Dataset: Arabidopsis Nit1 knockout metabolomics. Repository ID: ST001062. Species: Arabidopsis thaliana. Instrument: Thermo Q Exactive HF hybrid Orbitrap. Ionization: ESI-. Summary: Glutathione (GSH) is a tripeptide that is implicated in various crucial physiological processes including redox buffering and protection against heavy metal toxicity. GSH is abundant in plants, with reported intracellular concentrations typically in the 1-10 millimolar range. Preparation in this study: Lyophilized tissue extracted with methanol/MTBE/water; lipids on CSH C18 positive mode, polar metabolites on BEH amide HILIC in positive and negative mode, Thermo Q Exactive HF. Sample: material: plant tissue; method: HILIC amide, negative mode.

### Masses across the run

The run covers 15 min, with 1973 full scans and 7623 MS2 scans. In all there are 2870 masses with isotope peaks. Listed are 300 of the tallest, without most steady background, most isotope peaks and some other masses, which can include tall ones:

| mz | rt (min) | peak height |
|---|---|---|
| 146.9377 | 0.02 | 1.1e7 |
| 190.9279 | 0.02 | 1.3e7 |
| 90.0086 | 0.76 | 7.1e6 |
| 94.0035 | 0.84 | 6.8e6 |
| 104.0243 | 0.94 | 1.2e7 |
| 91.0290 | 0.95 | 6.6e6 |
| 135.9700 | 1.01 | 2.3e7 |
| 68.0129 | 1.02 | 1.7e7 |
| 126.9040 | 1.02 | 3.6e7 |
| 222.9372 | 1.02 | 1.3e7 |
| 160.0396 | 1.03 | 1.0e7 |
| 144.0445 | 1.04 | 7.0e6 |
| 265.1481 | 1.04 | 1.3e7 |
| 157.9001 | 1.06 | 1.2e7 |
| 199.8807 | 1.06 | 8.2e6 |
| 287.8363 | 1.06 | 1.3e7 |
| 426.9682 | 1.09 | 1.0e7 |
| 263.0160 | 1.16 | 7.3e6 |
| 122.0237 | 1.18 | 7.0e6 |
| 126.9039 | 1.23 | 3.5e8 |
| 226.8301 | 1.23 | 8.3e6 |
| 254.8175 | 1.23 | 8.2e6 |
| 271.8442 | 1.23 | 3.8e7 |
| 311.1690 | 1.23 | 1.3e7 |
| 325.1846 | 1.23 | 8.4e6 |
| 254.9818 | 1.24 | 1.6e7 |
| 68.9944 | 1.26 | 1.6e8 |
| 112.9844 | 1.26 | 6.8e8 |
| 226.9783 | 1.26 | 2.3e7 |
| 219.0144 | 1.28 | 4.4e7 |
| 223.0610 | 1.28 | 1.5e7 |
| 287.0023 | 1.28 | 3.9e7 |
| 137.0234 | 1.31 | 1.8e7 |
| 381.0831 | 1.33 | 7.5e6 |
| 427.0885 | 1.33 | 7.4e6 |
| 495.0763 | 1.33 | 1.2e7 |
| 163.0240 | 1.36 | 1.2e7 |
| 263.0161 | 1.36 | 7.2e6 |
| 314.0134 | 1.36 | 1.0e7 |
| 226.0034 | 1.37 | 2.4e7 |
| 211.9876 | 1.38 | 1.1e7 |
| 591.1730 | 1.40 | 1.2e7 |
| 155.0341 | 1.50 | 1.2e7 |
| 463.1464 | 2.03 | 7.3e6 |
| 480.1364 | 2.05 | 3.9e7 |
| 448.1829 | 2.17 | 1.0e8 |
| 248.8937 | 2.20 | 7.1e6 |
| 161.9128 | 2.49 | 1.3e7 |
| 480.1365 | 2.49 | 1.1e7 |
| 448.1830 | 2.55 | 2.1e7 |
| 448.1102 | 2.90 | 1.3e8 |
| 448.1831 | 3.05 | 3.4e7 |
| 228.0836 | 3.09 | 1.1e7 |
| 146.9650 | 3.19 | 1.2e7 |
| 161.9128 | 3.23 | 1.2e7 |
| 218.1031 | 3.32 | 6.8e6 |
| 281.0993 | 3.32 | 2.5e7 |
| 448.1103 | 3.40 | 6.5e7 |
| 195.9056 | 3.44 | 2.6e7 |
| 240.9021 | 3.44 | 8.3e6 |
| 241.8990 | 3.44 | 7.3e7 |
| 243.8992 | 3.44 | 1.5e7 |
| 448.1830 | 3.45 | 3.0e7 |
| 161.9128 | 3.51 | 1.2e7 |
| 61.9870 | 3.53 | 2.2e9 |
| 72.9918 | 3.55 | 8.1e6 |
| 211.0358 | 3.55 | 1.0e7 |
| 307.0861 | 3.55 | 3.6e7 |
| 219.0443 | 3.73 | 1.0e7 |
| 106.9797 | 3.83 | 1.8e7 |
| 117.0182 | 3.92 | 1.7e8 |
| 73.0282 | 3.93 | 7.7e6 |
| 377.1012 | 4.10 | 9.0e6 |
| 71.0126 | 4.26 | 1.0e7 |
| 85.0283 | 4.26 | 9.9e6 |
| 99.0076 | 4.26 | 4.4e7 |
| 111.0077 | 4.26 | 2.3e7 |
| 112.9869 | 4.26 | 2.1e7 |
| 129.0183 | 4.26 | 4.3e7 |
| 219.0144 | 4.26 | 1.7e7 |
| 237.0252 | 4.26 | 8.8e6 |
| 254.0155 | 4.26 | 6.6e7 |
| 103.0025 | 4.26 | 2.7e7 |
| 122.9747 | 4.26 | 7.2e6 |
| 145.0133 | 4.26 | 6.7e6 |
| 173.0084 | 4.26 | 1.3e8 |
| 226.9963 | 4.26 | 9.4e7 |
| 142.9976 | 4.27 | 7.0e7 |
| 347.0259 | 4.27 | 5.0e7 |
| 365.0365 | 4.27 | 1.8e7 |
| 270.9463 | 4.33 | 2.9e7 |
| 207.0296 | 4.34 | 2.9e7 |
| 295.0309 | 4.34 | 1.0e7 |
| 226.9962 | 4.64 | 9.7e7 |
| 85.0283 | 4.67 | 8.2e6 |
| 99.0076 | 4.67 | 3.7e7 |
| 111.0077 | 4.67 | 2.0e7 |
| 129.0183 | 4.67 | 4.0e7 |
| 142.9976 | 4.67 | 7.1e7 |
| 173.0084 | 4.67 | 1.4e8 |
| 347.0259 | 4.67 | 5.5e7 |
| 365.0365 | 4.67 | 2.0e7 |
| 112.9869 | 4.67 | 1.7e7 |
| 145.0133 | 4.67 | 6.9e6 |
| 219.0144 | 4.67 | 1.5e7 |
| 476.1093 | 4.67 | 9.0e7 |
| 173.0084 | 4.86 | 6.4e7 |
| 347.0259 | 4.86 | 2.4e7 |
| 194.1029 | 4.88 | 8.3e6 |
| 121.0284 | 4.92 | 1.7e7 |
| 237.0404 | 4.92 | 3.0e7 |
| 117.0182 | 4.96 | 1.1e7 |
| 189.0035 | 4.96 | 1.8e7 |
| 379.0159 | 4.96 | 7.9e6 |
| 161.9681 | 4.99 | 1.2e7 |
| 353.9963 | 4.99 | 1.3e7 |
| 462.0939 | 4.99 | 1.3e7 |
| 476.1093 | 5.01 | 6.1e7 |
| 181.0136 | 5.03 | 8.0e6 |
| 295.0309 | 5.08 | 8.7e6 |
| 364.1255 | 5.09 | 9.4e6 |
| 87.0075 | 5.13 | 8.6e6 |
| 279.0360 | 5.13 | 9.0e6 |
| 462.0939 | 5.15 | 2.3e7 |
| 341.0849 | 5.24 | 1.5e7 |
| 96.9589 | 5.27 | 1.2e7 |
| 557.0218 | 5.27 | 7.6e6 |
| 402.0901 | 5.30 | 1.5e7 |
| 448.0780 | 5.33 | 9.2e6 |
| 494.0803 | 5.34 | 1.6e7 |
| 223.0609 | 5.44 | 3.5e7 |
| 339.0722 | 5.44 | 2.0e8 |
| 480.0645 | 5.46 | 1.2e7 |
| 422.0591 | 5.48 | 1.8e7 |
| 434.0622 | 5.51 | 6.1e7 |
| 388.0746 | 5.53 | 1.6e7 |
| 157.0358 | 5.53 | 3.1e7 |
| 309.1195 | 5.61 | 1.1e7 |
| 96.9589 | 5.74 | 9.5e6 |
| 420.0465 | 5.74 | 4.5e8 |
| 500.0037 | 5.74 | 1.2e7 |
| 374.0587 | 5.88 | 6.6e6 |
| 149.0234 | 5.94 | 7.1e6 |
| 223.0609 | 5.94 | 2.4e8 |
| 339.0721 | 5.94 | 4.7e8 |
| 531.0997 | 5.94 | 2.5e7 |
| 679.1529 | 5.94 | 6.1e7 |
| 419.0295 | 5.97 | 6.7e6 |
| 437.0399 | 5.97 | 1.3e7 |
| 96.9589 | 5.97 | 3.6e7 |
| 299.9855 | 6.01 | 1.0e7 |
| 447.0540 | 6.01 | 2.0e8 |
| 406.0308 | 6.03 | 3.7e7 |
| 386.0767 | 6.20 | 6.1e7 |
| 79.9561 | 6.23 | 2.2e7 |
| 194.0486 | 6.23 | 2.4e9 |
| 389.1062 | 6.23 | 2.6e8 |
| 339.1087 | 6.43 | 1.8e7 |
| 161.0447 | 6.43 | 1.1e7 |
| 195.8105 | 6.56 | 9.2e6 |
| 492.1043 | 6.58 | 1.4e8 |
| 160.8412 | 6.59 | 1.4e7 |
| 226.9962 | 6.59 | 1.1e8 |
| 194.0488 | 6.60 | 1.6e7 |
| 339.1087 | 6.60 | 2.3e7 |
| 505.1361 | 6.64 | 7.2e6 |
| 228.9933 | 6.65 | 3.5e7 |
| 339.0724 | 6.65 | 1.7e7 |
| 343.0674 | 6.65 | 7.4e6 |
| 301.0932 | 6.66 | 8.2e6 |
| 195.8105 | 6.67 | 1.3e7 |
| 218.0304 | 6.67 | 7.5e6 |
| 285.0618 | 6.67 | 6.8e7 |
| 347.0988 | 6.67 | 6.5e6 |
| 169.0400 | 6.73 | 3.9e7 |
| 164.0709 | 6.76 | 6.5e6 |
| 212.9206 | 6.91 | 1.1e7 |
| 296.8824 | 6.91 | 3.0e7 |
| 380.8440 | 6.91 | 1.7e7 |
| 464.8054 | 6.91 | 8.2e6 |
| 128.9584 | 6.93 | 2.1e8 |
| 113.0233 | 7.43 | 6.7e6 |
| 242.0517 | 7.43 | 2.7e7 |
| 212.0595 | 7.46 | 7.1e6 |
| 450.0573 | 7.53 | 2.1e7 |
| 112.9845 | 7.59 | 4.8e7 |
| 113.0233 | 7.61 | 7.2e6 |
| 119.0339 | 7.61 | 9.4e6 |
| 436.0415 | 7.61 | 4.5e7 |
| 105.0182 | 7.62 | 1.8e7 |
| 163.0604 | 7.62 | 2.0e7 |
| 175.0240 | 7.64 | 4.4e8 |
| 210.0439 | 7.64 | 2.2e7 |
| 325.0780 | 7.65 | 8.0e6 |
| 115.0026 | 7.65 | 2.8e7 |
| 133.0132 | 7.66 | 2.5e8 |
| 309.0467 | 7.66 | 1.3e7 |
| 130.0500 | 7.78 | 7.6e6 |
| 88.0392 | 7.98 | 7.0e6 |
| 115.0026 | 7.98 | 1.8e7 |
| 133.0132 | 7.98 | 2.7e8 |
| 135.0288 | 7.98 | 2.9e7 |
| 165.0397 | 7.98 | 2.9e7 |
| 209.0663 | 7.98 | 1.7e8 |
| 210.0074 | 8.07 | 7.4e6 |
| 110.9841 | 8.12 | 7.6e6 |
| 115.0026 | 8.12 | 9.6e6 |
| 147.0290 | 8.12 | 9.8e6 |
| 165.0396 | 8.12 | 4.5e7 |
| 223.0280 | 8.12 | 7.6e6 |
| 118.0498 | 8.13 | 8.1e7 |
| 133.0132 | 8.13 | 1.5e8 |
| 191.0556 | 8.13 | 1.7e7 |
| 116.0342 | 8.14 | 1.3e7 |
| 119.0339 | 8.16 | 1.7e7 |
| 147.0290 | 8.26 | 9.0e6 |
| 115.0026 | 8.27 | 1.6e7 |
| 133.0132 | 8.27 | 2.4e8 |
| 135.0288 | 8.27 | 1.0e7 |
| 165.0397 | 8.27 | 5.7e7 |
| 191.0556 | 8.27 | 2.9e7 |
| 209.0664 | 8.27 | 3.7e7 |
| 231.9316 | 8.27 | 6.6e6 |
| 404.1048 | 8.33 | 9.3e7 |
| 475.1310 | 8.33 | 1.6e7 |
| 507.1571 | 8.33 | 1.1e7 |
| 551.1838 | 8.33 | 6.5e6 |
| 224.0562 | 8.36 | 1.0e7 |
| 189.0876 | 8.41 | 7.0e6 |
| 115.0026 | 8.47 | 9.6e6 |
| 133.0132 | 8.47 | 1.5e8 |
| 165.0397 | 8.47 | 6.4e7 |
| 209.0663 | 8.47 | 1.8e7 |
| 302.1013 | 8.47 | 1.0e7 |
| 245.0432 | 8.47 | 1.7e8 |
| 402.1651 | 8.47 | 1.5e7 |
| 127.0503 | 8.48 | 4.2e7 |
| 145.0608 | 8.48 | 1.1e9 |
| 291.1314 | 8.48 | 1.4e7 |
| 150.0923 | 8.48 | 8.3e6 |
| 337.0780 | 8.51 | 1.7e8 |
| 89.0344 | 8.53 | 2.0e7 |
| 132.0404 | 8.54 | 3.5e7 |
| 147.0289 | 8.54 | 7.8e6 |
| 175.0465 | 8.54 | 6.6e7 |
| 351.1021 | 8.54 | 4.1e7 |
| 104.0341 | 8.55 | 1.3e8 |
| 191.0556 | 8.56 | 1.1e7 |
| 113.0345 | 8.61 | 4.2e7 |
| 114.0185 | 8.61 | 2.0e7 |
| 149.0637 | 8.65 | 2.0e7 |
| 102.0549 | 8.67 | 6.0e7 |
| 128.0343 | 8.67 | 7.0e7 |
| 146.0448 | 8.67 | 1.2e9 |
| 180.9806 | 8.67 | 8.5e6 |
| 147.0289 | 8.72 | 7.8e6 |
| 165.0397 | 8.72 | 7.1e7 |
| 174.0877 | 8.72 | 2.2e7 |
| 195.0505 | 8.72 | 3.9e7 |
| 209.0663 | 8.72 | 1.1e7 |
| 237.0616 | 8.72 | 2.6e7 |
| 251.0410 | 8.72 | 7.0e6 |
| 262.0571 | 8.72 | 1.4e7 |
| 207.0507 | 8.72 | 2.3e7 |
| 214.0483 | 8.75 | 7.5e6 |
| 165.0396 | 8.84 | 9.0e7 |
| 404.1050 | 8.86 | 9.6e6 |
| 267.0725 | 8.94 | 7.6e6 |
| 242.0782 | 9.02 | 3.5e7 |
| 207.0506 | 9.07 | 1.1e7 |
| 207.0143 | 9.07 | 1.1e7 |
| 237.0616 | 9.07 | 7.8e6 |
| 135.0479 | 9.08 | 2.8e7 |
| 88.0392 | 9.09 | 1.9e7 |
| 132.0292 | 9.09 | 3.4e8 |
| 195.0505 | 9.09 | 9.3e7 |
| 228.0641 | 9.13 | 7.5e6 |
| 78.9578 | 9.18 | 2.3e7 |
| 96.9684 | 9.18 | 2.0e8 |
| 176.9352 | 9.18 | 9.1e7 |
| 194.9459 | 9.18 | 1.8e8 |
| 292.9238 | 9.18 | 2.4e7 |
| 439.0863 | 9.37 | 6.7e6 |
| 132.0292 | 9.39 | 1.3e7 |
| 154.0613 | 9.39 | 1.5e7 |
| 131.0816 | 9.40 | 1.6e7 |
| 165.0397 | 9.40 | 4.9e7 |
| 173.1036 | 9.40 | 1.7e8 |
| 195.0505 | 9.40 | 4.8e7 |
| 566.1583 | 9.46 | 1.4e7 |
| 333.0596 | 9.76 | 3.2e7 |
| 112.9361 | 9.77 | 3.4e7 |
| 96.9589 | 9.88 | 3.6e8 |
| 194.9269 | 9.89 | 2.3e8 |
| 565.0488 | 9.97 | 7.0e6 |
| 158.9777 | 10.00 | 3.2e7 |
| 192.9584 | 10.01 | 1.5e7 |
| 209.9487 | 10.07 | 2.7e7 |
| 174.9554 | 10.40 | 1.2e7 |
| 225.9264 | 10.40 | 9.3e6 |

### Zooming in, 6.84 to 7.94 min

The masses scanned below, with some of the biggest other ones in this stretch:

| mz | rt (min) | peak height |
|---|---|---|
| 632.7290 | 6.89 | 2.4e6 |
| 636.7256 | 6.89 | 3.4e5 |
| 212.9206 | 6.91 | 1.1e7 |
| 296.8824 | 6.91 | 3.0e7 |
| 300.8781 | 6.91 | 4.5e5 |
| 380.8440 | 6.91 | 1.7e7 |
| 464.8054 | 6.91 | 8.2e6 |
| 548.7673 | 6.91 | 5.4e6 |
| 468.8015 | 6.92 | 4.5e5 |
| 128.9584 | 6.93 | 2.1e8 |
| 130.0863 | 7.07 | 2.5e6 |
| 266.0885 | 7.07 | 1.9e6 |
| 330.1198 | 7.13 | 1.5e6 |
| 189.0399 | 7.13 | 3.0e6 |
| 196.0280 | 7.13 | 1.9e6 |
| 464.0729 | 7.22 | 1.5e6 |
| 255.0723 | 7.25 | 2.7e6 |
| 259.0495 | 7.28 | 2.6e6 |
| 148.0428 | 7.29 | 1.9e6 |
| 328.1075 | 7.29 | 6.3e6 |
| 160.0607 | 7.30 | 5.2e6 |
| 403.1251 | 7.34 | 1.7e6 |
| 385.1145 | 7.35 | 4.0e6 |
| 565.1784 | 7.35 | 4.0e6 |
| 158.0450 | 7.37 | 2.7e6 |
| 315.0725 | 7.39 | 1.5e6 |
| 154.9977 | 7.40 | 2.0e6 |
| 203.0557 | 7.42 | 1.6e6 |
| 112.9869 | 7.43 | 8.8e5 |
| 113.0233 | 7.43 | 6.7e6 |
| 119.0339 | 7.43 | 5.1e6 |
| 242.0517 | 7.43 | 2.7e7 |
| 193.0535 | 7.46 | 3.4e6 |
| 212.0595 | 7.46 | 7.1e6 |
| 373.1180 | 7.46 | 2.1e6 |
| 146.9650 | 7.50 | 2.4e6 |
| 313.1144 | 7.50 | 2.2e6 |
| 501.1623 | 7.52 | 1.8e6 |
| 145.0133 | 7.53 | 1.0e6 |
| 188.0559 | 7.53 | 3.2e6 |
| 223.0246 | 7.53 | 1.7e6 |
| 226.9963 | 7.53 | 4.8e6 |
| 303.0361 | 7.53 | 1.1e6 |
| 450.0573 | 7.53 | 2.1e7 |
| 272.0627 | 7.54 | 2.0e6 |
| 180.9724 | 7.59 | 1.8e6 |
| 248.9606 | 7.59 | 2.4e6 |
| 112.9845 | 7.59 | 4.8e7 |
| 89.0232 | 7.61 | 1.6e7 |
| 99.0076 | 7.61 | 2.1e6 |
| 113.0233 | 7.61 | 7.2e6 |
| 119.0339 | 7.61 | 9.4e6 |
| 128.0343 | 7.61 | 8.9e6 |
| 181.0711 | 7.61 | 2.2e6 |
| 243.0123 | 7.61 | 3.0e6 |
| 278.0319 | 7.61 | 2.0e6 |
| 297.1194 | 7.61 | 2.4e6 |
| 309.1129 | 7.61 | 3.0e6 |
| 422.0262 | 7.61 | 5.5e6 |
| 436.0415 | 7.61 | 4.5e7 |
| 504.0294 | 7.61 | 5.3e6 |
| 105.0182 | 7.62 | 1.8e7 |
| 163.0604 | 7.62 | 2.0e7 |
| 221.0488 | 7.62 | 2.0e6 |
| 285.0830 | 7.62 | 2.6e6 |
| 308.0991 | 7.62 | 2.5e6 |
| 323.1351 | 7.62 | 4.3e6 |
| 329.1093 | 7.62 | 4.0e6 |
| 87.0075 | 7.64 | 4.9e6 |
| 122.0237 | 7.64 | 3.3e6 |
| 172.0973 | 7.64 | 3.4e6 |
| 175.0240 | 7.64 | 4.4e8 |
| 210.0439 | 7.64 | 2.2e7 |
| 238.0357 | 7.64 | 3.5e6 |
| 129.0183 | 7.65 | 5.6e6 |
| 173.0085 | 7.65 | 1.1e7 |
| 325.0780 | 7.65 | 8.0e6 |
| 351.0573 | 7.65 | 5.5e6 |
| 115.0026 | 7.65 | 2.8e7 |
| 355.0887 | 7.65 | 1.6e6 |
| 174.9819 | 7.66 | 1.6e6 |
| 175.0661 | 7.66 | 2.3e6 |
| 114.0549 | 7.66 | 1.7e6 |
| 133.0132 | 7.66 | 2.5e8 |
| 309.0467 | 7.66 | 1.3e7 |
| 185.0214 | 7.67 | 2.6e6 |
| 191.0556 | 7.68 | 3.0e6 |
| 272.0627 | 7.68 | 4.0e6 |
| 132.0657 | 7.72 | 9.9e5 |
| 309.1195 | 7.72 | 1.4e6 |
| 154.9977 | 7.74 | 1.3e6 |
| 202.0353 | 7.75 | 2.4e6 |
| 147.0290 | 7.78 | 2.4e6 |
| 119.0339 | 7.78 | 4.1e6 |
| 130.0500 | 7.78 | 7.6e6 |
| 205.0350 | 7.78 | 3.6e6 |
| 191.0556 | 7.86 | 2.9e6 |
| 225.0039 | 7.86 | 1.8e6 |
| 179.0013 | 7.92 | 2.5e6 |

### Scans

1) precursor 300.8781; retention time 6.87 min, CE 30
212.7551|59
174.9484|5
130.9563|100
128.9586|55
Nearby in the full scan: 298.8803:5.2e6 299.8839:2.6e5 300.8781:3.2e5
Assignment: Likely inorganic or metal-containing ion. Confidence 0.80.

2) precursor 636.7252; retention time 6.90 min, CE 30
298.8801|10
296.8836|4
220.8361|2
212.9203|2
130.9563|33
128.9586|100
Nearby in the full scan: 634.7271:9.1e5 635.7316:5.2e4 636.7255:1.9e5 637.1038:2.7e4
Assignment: Likely inorganic or metal-containing ion. Confidence 0.80.

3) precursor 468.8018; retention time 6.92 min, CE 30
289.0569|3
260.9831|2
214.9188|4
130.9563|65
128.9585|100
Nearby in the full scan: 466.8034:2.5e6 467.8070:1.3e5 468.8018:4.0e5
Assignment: Likely inorganic or metal-containing ion. A better scan would help confirm this. Confidence 0.78.

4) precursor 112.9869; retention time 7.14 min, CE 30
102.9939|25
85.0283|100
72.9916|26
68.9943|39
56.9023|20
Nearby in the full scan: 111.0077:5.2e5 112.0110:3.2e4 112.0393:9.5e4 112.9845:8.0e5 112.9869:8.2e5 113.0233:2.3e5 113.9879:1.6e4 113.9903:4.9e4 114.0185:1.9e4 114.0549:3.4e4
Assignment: Low-mass fragments fit 72.9916 C2HO3-. Formula: undetermined. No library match. The spectrum may be mixed.

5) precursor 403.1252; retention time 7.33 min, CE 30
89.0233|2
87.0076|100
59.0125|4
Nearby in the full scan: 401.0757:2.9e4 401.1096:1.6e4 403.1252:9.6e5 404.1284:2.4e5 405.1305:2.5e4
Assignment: Likely formula C17H24O11 ([M-H]-, ion C17H23O11-). Confidence 0.83.
Peaks:
  87.0076: C3H3O3-
  59.0125: C2H3O2-

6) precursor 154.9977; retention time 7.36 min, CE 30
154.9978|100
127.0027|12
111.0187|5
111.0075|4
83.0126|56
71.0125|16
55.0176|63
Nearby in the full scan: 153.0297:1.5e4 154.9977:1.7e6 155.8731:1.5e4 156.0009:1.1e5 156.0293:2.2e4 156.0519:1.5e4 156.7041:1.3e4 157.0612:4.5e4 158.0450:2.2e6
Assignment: Likely formula C6H4O5 ([M-H]-, ion C6H3O5-). Confidence 0.95.
Peaks:
  154.9978: C6H3O5- (precursor)
  127.0027: C5H3O4-
  111.0075: C5H3O3-
  83.0126: C4H3O2-
  71.0125: C3H3O2-
  55.0176: C3H3O-

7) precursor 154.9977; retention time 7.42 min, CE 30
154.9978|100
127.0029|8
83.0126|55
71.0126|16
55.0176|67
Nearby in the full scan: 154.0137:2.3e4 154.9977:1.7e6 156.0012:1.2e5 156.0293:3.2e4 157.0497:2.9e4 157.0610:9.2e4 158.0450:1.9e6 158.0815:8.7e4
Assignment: Likely formula C6H4O5 ([M-H]-, ion C6H3O5-). A better scan would help confirm this. Confidence 0.88.
Peaks:
  154.9978: C6H3O5- (precursor)
  127.0029: C5H3O4-
  83.0126: C4H3O2-
  71.0126: C3H3O2-
  55.0176: C3H3O-

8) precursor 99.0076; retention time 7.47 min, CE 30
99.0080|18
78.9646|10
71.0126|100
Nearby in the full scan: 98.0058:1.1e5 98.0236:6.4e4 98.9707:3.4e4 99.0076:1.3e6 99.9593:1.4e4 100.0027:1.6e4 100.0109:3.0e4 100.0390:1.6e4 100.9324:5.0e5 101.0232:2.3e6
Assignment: Losses from the precursor: CO to 71.0126. Low-mass fragments fit 71.0126 C3H3O2-. Formula: undetermined. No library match.

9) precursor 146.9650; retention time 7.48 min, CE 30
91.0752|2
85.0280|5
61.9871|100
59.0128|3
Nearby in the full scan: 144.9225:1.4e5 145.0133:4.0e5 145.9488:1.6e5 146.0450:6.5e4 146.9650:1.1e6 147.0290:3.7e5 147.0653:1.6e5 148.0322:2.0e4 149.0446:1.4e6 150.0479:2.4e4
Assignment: Likely inorganic or metal-containing ion. A better scan would help confirm this. Confidence 0.76.

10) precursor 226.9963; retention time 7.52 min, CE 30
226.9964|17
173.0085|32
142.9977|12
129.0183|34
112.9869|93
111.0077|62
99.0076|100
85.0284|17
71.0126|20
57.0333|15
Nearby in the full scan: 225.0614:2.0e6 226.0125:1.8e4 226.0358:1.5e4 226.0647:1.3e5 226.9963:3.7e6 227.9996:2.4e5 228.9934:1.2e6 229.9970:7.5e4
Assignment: Likely formula C6H9ClO7 ([M-H]-, ion C6H8ClO7-). Confidence 0.81.
Structure candidates, most likely first:
  O=C1OC(C(O)CO)C2(O)OC12O as [M+Cl]-: 0.08
  5-[(1S)-1,2-dihydroxyethyl]-4-hydroperoxyoxolane-2,3-dione, O=C1OC(C(O)CO)C(OO)C1=O as [M+Cl]-: 0.07
  5-[(1S)-1,2-dihydroxyethyl]-3,3-dihydroxyoxolane-2,4-dione, O=C1OC(C(O)CO)C(=O)C1(O)O as [M+Cl]-: 0.06
  O=C(O)C(O)C(O)C(Cl)C(O)C(=O)O as [M-H]- (in silico): 0.04
  not listed: 0.75
Peaks:
  226.9964: C6H8ClO7- (precursor)
  173.0085: C6H5O6-
  142.9977: C5H3O5-
  129.0183: C5H5O4-
  112.9869: C4HO4-
  111.0077: C5H3O3-
  99.0076: C4H3O3-
  85.0284: C4H5O2-
  71.0126: C3H3O2-
  57.0333: C3H5O-

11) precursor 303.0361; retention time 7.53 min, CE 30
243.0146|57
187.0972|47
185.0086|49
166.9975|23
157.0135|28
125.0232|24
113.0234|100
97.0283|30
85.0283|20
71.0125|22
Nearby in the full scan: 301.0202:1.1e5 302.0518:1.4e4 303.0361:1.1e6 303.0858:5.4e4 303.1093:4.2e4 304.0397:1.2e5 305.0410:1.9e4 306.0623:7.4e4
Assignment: Tentative composition C11H11O10-. Confidence 0.54.
Peaks:
  185.0086: C7H5O6-
  157.0135: C6H5O5-
  125.0232: C6H5O3-
  113.0234: C5H5O3-
  97.0283: C5H5O2-
  85.0283: C4H5O2-
  71.0125: C3H3O2-

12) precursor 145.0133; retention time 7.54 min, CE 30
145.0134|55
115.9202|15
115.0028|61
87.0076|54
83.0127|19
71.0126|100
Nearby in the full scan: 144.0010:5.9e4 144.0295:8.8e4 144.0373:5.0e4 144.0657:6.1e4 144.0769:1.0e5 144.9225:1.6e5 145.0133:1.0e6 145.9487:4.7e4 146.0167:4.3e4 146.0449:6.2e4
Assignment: Tentative composition C5H5O5-. Another ion of the same compound would help confirm this. Confidence 0.53.
Peaks:
  145.0134: C5H5O5- (precursor)
  115.0028: C4H3O4-
  87.0076: C3H3O3-
  83.0127: C4H3O2-
  71.0126: C3H3O2-

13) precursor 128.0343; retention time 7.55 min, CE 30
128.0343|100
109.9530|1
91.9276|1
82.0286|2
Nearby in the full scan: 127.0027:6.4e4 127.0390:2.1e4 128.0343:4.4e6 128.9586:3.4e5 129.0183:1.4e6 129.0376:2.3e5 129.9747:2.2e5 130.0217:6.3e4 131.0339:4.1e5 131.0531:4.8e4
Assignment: Tentative composition C5H6NO3-. A better scan would help confirm this. Confidence 0.89.
Peaks:
  128.0343: C5H6NO3- (precursor)
  82.0286: C4H4NO-

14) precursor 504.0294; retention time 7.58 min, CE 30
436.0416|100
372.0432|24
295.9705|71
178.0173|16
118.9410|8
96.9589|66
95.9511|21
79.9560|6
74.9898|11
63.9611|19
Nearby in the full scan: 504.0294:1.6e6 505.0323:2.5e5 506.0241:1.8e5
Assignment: Ion formula C13H23NNaO12S3-; adduct and structure open. Confidence 0.97. Class: Organooxygen compounds. Another ion of the same compound would help confirm this.
Peaks:
  178.0173: C5H8NO4S-
  96.9589: HO4S-
  74.9898: C2H3OS-

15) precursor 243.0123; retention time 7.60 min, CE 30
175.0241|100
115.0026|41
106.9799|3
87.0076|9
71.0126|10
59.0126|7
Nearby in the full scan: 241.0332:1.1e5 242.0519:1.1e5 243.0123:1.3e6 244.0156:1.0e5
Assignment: Low-mass fragments fit 115.0026 C4H3O4-, 87.0076 C3H3O3-, 71.0126 C3H3O2-, 59.0126 C2H3O2-. Formula: undetermined. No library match.

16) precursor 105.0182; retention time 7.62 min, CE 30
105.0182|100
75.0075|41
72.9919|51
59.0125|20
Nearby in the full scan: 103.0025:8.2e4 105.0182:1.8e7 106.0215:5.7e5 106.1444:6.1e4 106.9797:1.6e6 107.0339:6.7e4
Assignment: Tentative composition C3H5O4-. Confidence 0.85.
Peaks:
  105.0182: C3H5O4- (precursor)
  75.0075: C2H3O3-
  72.9919: C2HO3-
  59.0125: C2H3O2-

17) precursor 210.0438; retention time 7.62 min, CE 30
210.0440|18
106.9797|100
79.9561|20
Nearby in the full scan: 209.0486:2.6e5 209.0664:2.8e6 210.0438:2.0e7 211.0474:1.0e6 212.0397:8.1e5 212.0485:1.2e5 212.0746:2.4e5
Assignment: Likely formula C6H13NO5S ([M-H]-, ion C6H12NO5S-). Confidence 0.75. Class: Organic sulfonic acids and derivatives.
Structure candidates for C6H13NO5S [M-H]-, most likely first:
  O=S(=O)(O)CC[N+]1([O-])CCOCC1 (in silico): 0.12
  CCON(CCS(=O)(=O)O)C(C)=O (in silico): 0.03
  not listed: 0.85
Peaks:
  210.0440: C6H12NO5S- (precursor)
  106.9797: C2H3O3S-

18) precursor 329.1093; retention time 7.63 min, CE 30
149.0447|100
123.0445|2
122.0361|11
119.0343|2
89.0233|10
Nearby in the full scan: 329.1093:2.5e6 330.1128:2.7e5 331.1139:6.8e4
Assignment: Losses from the precursor: C6H12O6 to 149.0447. Low-mass fragments fit 89.0233 C3H5O3-. Candidate ion formulas, none certain: C12H17N4O7- 0.09. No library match.

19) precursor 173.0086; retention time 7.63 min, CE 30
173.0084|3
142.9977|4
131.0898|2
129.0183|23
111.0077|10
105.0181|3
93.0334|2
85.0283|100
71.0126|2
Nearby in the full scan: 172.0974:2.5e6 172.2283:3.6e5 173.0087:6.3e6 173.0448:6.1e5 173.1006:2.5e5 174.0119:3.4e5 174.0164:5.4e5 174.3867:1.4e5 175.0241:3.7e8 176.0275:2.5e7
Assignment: [M-H]- of C6H6O6, probably Aconitic acid, O=C(O)C=C(CC(=O)O)C(=O)O. Confidence 0.87. Class: Carboxylic acids and derivatives.
Structure candidates for C6H6O6 [M-H]-, most likely first:
  Aconitic acid, O=C(O)C=C(CC(=O)O)C(=O)O: 0.87
  not listed: 0.13
Peaks:
  173.0084: C6H5O6- (precursor)
  129.0183: C5H5O4-
  111.0077: C5H3O3-
  85.0283: C4H5O2-

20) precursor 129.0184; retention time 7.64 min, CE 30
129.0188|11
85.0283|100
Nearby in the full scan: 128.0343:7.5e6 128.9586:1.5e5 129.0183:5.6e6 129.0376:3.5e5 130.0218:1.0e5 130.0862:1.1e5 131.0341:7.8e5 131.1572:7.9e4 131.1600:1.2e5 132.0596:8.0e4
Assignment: Ion formula C5H5O4-; adduct and structure open. A better scan would help confirm this. Confidence 0.93.
Peaks:
  129.0188: C5H5O4- (precursor)
  85.0283: C4H5O2-

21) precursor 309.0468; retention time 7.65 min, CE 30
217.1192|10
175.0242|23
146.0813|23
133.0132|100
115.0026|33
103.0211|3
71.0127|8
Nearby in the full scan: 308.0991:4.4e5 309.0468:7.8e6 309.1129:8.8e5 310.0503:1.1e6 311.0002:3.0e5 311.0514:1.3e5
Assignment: Tentative composition C10H13O11-. Confidence 0.66.
Peaks:
  175.0242: C6H7O6-
  133.0132: C4H5O5-
  115.0026: C4H3O4-
  71.0127: C3H3O2-

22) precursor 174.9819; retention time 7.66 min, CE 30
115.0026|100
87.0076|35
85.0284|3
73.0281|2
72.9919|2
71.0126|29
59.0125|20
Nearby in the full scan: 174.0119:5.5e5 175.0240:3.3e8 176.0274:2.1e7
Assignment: Low-mass fragments fit 115.0026 C4H3O4-, 87.0076 C3H3O3-, 71.0126 C3H3O2-, 59.0125 C2H3O2-. Formula: undetermined. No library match. The spectrum may be mixed.

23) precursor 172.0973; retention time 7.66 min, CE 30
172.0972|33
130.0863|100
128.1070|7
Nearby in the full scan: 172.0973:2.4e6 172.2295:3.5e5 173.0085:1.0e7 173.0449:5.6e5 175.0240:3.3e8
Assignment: Tentatively N-acetyl-l-leucine, CC(=O)NC(CC(C)C)C(=O)O or a related isomer (C8H15NO3, [M-H]-). Confidence 0.51. Class: Carboxylic acids and derivatives.
Peaks:
  172.0972: C8H14NO3- (precursor)
  130.0863: C6H12NO2-
  128.1070: C7H14NO-

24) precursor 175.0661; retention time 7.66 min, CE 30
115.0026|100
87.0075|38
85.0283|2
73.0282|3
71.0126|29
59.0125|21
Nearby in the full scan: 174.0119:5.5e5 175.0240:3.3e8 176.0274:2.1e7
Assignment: Formula: undetermined. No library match. The spectrum may be mixed.

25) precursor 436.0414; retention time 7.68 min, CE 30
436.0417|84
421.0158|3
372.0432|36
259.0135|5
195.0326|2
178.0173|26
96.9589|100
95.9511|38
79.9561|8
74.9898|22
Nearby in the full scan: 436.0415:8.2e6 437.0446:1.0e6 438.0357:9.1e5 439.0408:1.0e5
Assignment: Glucoraphanin, C12H23NO10S3, [M-H]-, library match (level 2). SMILES C(CCS(C)=O)CC(=NOS(=O)(=O)O)SC1OC(CO)C(O)C(O)C1O A positional isomer or stereoisomer could give the same spectrum.
Peaks:
  436.0417: C12H22NO10S3- (precursor)
  195.0326: C6H11O5S- from *SC1OC(CO)C(O)C(O)C1O
  178.0173: C5H8NO4S-
  96.9589: HO4S- hydrogen sulfate
  74.9898: C2H3OS-

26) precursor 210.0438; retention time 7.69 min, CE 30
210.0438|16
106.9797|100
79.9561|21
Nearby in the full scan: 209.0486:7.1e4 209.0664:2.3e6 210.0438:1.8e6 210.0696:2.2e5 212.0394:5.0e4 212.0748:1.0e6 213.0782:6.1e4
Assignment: Likely formula C6H13NO5S ([M-H]-, ion C6H12NO5S-). Confidence 0.75.
Structure candidates for C6H13NO5S [M-H]-, most likely first:
  O=S(=O)(O)CC[N+]1([O-])CCOCC1 (in silico): 0.12
  CCON(CCS(=O)(=O)O)C(C)=O (in silico): 0.03
  not listed: 0.85
Peaks:
  210.0438: C6H12NO5S- (precursor)
  106.9797: C2H3O3S-

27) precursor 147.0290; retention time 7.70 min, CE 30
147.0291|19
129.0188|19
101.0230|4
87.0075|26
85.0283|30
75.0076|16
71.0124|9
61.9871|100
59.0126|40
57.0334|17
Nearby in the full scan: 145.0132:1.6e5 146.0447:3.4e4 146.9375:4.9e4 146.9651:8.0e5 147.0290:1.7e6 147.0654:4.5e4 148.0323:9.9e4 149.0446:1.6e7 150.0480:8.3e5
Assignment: Ion formula C5H7O5-; adduct and structure open. Confidence 0.92.
Peaks:
  147.0291: C5H7O5- (precursor)
  129.0188: C5H5O4-
  101.0230: C4H5O3-
  87.0075: C3H3O3-
  85.0283: C4H5O2-
  75.0076: C2H3O3-
  71.0124: C3H3O2-
  59.0126: C2H3O2-
  57.0334: C3H5O-

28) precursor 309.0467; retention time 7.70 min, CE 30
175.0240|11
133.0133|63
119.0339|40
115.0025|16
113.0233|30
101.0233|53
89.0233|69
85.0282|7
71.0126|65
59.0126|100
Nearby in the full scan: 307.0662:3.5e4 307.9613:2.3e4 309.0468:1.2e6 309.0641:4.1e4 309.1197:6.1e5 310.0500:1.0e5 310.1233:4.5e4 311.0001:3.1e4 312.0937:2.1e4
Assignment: Likely formula C10H14O11 ([M-H]-, ion C10H13O11-). Confidence 0.80.
Structure candidates for C10H14O11 [M-H]-, most likely first:
  O=C(CC(O)C(=O)O)OC1OC(C(=O)O)C(O)C(O)C1O (in silico): 0.07
  O=C(O)CC(O)C(=O)OC1OC(C(=O)O)C(O)C(O)C1O (in silico): 0.03
  not listed: 0.90
Peaks:
  175.0240: C6H7O6-
  133.0133: C4H5O5-
  119.0339: C4H7O4-
  115.0025: C4H3O4-
  113.0233: C5H5O3-
  101.0233: C4H5O3-
  89.0233: C3H5O3-
  85.0282: C4H5O2-
  71.0126: C3H3O2-
  59.0126: C2H3O2-

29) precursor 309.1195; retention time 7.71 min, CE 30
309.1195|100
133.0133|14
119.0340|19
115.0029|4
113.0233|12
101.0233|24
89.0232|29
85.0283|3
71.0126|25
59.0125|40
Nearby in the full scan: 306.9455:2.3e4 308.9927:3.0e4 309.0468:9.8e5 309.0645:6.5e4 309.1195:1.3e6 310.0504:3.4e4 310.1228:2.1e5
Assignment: Candidate ion formulas, none certain: C12H21O9- 0.88. Assuming C12H21O9-: peaks explained: 133.0133 C4H5O5-, 119.0340 C4H7O4-, 115.0029 C4H3O4-, 113.0233 C5H5O3-, 101.0233 C4H5O3-, 89.0232 C3H5O3-, 85.0283 C4H5O2-, 71.0126 C3H3O2-, 59.0125 C2H3O2-. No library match.

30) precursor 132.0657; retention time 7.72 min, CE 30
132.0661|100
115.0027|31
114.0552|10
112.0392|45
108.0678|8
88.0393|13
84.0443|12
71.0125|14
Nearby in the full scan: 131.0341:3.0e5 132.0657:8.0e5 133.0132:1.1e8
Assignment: Ion formula C5H10NO3-; adduct and structure open.

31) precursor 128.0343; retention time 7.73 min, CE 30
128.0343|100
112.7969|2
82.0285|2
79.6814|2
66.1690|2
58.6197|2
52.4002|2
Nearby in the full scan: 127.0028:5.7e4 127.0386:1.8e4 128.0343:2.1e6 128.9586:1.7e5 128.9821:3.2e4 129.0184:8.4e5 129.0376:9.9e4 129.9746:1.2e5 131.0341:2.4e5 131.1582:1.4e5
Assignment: Ion formula C5H6NO3-; adduct and structure open. A better scan would help confirm this.

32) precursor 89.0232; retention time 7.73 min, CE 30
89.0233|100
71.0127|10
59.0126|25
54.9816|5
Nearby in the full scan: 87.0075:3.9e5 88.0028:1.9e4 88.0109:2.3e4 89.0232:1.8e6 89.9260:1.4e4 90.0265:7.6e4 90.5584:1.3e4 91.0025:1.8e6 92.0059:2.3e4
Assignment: Tentative composition C3H5O3-. Confidence 0.65.
Peaks:
  89.0233: C3H5O3- (precursor)
  71.0127: C3H3O2-
  59.0126: C2H3O2-

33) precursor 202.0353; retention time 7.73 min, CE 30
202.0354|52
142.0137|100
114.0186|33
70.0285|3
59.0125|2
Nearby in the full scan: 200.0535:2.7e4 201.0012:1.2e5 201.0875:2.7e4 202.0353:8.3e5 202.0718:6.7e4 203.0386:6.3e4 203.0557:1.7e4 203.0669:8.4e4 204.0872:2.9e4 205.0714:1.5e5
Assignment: Tentative composition C7H8NO6-. Confidence 0.73.
Peaks:
  202.0354: C7H8NO6- (precursor)
  142.0137: C5H4NO4-
  114.0186: C4H4NO3-

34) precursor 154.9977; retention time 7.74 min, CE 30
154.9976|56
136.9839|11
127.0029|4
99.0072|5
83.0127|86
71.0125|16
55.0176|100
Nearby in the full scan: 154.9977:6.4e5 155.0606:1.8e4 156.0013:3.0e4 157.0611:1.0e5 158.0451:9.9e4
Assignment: Tentative composition C6H3O5-. A better scan would help confirm this. Confidence 0.83.
Peaks:
  154.9976: C6H3O5- (precursor)
  127.0029: C5H3O4-
  99.0072: C4H3O3-
  83.0127: C4H3O2-
  71.0125: C3H3O2-
  55.0176: C3H3O-

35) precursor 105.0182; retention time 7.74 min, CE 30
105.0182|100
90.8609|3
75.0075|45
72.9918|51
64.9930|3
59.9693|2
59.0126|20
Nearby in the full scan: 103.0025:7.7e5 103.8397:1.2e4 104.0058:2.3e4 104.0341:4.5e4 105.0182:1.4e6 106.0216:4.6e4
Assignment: Tentative composition C3H5O4-. Confidence 0.85.
Peaks:
  105.0182: C3H5O4- (precursor)
  75.0075: C2H3O3-
  72.9918: C2HO3-
  59.0126: C2H3O2-

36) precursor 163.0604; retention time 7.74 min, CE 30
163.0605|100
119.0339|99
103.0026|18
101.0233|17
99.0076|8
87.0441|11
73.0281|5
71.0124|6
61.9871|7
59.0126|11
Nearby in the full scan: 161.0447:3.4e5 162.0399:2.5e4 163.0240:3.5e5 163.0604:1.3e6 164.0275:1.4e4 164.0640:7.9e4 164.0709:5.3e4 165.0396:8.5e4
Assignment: Tentative composition C6H11O5-. Confidence 0.83.
Peaks:
  163.0605: C6H11O5- (precursor)
  119.0339: C4H7O4-
  103.0026: C3H3O4-
  101.0233: C4H5O3-
  99.0076: C4H3O3-
  87.0441: C4H7O2-
  73.0281: C3H5O2-
  71.0124: C3H3O2-
  59.0126: C2H3O2-

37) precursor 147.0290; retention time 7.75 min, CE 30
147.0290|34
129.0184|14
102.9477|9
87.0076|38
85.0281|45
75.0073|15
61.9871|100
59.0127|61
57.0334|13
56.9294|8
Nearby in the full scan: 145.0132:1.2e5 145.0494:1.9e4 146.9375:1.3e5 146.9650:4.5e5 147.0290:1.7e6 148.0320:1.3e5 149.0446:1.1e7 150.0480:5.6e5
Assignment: Ion formula C5H7O5-; adduct and structure open. Confidence 0.92.
Peaks:
  147.0290: C5H7O5- (precursor)
  129.0184: C5H5O4-
  87.0076: C3H3O3-
  85.0281: C4H5O2-
  75.0073: C2H3O3-
  59.0127: C2H3O2-
  57.0334: C3H5O-

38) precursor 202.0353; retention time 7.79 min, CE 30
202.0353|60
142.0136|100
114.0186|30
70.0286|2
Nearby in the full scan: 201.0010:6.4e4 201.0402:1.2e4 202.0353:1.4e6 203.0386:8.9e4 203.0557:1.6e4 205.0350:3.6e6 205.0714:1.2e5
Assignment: Tentative composition C7H8NO6-. Confidence 0.73.
Peaks:
  202.0353: C7H8NO6- (precursor)
  142.0136: C5H4NO4-
  114.0186: C4H4NO3-

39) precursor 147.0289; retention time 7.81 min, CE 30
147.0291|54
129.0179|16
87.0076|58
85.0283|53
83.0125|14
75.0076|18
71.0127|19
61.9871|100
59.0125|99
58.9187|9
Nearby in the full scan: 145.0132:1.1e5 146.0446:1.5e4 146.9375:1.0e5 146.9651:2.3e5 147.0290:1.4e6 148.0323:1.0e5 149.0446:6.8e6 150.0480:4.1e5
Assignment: Ion formula C5H7O5-; adduct and structure open. Confidence 0.92.
Peaks:
  147.0291: C5H7O5- (precursor)
  129.0179: C5H5O4-
  87.0076: C3H3O3-
  85.0283: C4H5O2-
  83.0125: C4H3O2-
  75.0076: C2H3O3-
  71.0127: C3H3O2-
  59.0125: C2H3O2-

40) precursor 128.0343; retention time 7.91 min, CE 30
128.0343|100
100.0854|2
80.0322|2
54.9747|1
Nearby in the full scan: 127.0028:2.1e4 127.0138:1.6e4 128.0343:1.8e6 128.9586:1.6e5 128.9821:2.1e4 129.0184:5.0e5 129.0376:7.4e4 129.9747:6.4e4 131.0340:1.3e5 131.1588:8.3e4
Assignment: Tentative composition C5H6NO3-. A better scan would help confirm this.

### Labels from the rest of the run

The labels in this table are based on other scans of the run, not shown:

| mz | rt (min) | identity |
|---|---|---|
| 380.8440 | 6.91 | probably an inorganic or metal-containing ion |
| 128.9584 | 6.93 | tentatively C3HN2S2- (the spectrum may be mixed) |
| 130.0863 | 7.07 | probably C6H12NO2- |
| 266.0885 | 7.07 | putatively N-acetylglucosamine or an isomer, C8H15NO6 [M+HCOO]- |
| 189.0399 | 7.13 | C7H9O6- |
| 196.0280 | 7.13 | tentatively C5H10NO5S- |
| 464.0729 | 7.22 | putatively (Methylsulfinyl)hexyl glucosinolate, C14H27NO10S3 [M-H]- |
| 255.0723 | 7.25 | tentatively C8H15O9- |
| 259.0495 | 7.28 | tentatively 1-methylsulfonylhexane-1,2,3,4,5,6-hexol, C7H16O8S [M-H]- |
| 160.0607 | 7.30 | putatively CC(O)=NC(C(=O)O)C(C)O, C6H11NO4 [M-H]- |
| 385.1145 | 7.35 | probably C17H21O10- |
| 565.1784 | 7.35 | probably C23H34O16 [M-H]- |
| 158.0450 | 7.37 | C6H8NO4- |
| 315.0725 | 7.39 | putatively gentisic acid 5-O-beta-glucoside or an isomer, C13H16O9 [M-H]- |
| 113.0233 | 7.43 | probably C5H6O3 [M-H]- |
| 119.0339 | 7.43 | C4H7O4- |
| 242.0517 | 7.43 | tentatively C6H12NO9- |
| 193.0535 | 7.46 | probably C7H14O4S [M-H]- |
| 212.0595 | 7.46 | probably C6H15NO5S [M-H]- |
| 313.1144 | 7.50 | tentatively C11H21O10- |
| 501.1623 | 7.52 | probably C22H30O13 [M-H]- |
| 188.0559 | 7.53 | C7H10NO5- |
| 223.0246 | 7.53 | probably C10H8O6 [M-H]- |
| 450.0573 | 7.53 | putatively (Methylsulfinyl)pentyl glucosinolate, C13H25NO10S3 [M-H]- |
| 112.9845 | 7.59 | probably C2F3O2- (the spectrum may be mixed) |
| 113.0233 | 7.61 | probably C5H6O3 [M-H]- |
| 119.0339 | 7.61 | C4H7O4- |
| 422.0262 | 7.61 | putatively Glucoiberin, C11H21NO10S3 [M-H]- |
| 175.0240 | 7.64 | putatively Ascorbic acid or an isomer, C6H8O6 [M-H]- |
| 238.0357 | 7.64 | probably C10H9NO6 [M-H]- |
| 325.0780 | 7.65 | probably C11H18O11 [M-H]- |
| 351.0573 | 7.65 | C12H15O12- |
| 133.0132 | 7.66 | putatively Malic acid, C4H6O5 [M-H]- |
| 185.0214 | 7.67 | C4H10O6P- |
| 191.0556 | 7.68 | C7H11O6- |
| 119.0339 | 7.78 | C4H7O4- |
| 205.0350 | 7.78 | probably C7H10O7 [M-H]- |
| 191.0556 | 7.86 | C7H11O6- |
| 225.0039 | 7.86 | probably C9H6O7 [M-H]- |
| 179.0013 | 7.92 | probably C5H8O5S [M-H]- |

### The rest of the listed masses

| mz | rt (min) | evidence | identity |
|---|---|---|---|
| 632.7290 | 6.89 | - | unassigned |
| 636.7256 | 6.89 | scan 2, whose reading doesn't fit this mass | unassigned |
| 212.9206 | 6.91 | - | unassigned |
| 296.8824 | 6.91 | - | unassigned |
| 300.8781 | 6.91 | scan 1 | probably an inorganic or metal-containing ion |
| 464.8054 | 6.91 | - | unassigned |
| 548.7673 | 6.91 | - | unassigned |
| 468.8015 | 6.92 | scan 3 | probably an inorganic or metal-containing ion |
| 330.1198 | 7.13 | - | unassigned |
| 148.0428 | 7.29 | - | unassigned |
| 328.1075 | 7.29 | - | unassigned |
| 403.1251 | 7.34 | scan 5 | probably C17H24O11 [M-H]- |
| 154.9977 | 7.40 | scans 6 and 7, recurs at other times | probably C6H4O5 [M-H]- (perhaps background, or a peak's tail) |
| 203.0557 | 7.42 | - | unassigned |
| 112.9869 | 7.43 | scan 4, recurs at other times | unassigned (perhaps background, or a peak's tail) |
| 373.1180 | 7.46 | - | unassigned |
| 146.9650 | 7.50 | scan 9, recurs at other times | probably an inorganic or metal-containing ion (perhaps background, or a peak's tail) |
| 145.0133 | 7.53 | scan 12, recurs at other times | tentatively C5H5O5- (perhaps background, or a peak's tail) |
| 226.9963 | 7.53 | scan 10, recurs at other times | probably C6H9ClO7 [M-H]- (perhaps background, or a peak's tail) |
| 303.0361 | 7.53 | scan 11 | tentatively C11H11O10- |
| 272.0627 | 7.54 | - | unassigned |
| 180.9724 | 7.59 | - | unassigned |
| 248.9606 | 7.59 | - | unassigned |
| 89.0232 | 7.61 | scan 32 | tentatively C3H5O3- |
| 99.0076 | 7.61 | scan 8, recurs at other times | unassigned (perhaps background, or a peak's tail) |
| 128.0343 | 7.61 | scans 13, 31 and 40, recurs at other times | tentatively C5H6NO3- (perhaps background, or a peak's tail) |
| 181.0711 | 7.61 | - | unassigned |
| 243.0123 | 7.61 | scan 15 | unassigned |
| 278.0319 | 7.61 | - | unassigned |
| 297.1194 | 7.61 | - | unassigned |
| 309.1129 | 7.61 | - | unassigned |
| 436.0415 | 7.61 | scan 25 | putatively Glucoraphanin, C12H23NO10S3 [M-H]- |
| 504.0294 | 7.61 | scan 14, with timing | probably [M-H+HCOONa]- of the molecule that gives 436.0415 (putatively Glucoraphanin) |
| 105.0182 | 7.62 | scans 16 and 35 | tentatively C3H5O4- |
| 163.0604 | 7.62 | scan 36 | tentatively C6H11O5- |
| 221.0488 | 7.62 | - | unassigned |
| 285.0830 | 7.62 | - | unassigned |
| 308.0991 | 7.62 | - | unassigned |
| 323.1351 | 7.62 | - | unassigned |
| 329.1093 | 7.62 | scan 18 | unassigned |
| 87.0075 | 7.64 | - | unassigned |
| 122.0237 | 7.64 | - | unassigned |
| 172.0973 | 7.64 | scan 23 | tentatively N-acetyl-l-leucine or an isomer, C8H15NO3 [M-H]- |
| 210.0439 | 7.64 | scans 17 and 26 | probably C6H13NO5S [M-H]- |
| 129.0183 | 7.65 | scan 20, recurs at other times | probably C5H5O4- (perhaps background, or a peak's tail) |
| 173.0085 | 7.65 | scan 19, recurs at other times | likely Aconitic acid, C6H6O6 [M-H]- (perhaps background, or a peak's tail) |
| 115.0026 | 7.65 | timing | probably [M-H-H2O]- of the molecule that gives 133.0132 (putatively Malic acid) |
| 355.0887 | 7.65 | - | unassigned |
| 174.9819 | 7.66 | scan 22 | unassigned |
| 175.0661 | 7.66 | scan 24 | unassigned |
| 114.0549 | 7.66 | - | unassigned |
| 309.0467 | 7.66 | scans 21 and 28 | probably C10H14O11 [M-H]- |
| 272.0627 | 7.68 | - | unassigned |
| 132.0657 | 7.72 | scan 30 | probably C5H10NO3- |
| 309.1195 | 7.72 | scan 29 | unassigned |
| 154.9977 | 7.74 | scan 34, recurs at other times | tentatively C6H3O5- (perhaps background, or a peak's tail) |
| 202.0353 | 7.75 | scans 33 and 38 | tentatively C7H8NO6- |
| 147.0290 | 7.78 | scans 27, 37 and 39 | C5H7O5- |
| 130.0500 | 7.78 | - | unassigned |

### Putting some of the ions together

- At 7.61 min, 2 masses probably come from one molecule, putatively Glucoraphanin (C12H23NO10S3): 436.0415 [M-H]- and 504.0294 [M-H+HCOONa]-.
- At 7.66 min, 2 masses probably come from one molecule, putatively Malic acid (C4H6O5): 133.0132 [M-H]- and 115.0026 [M-H-H2O]-.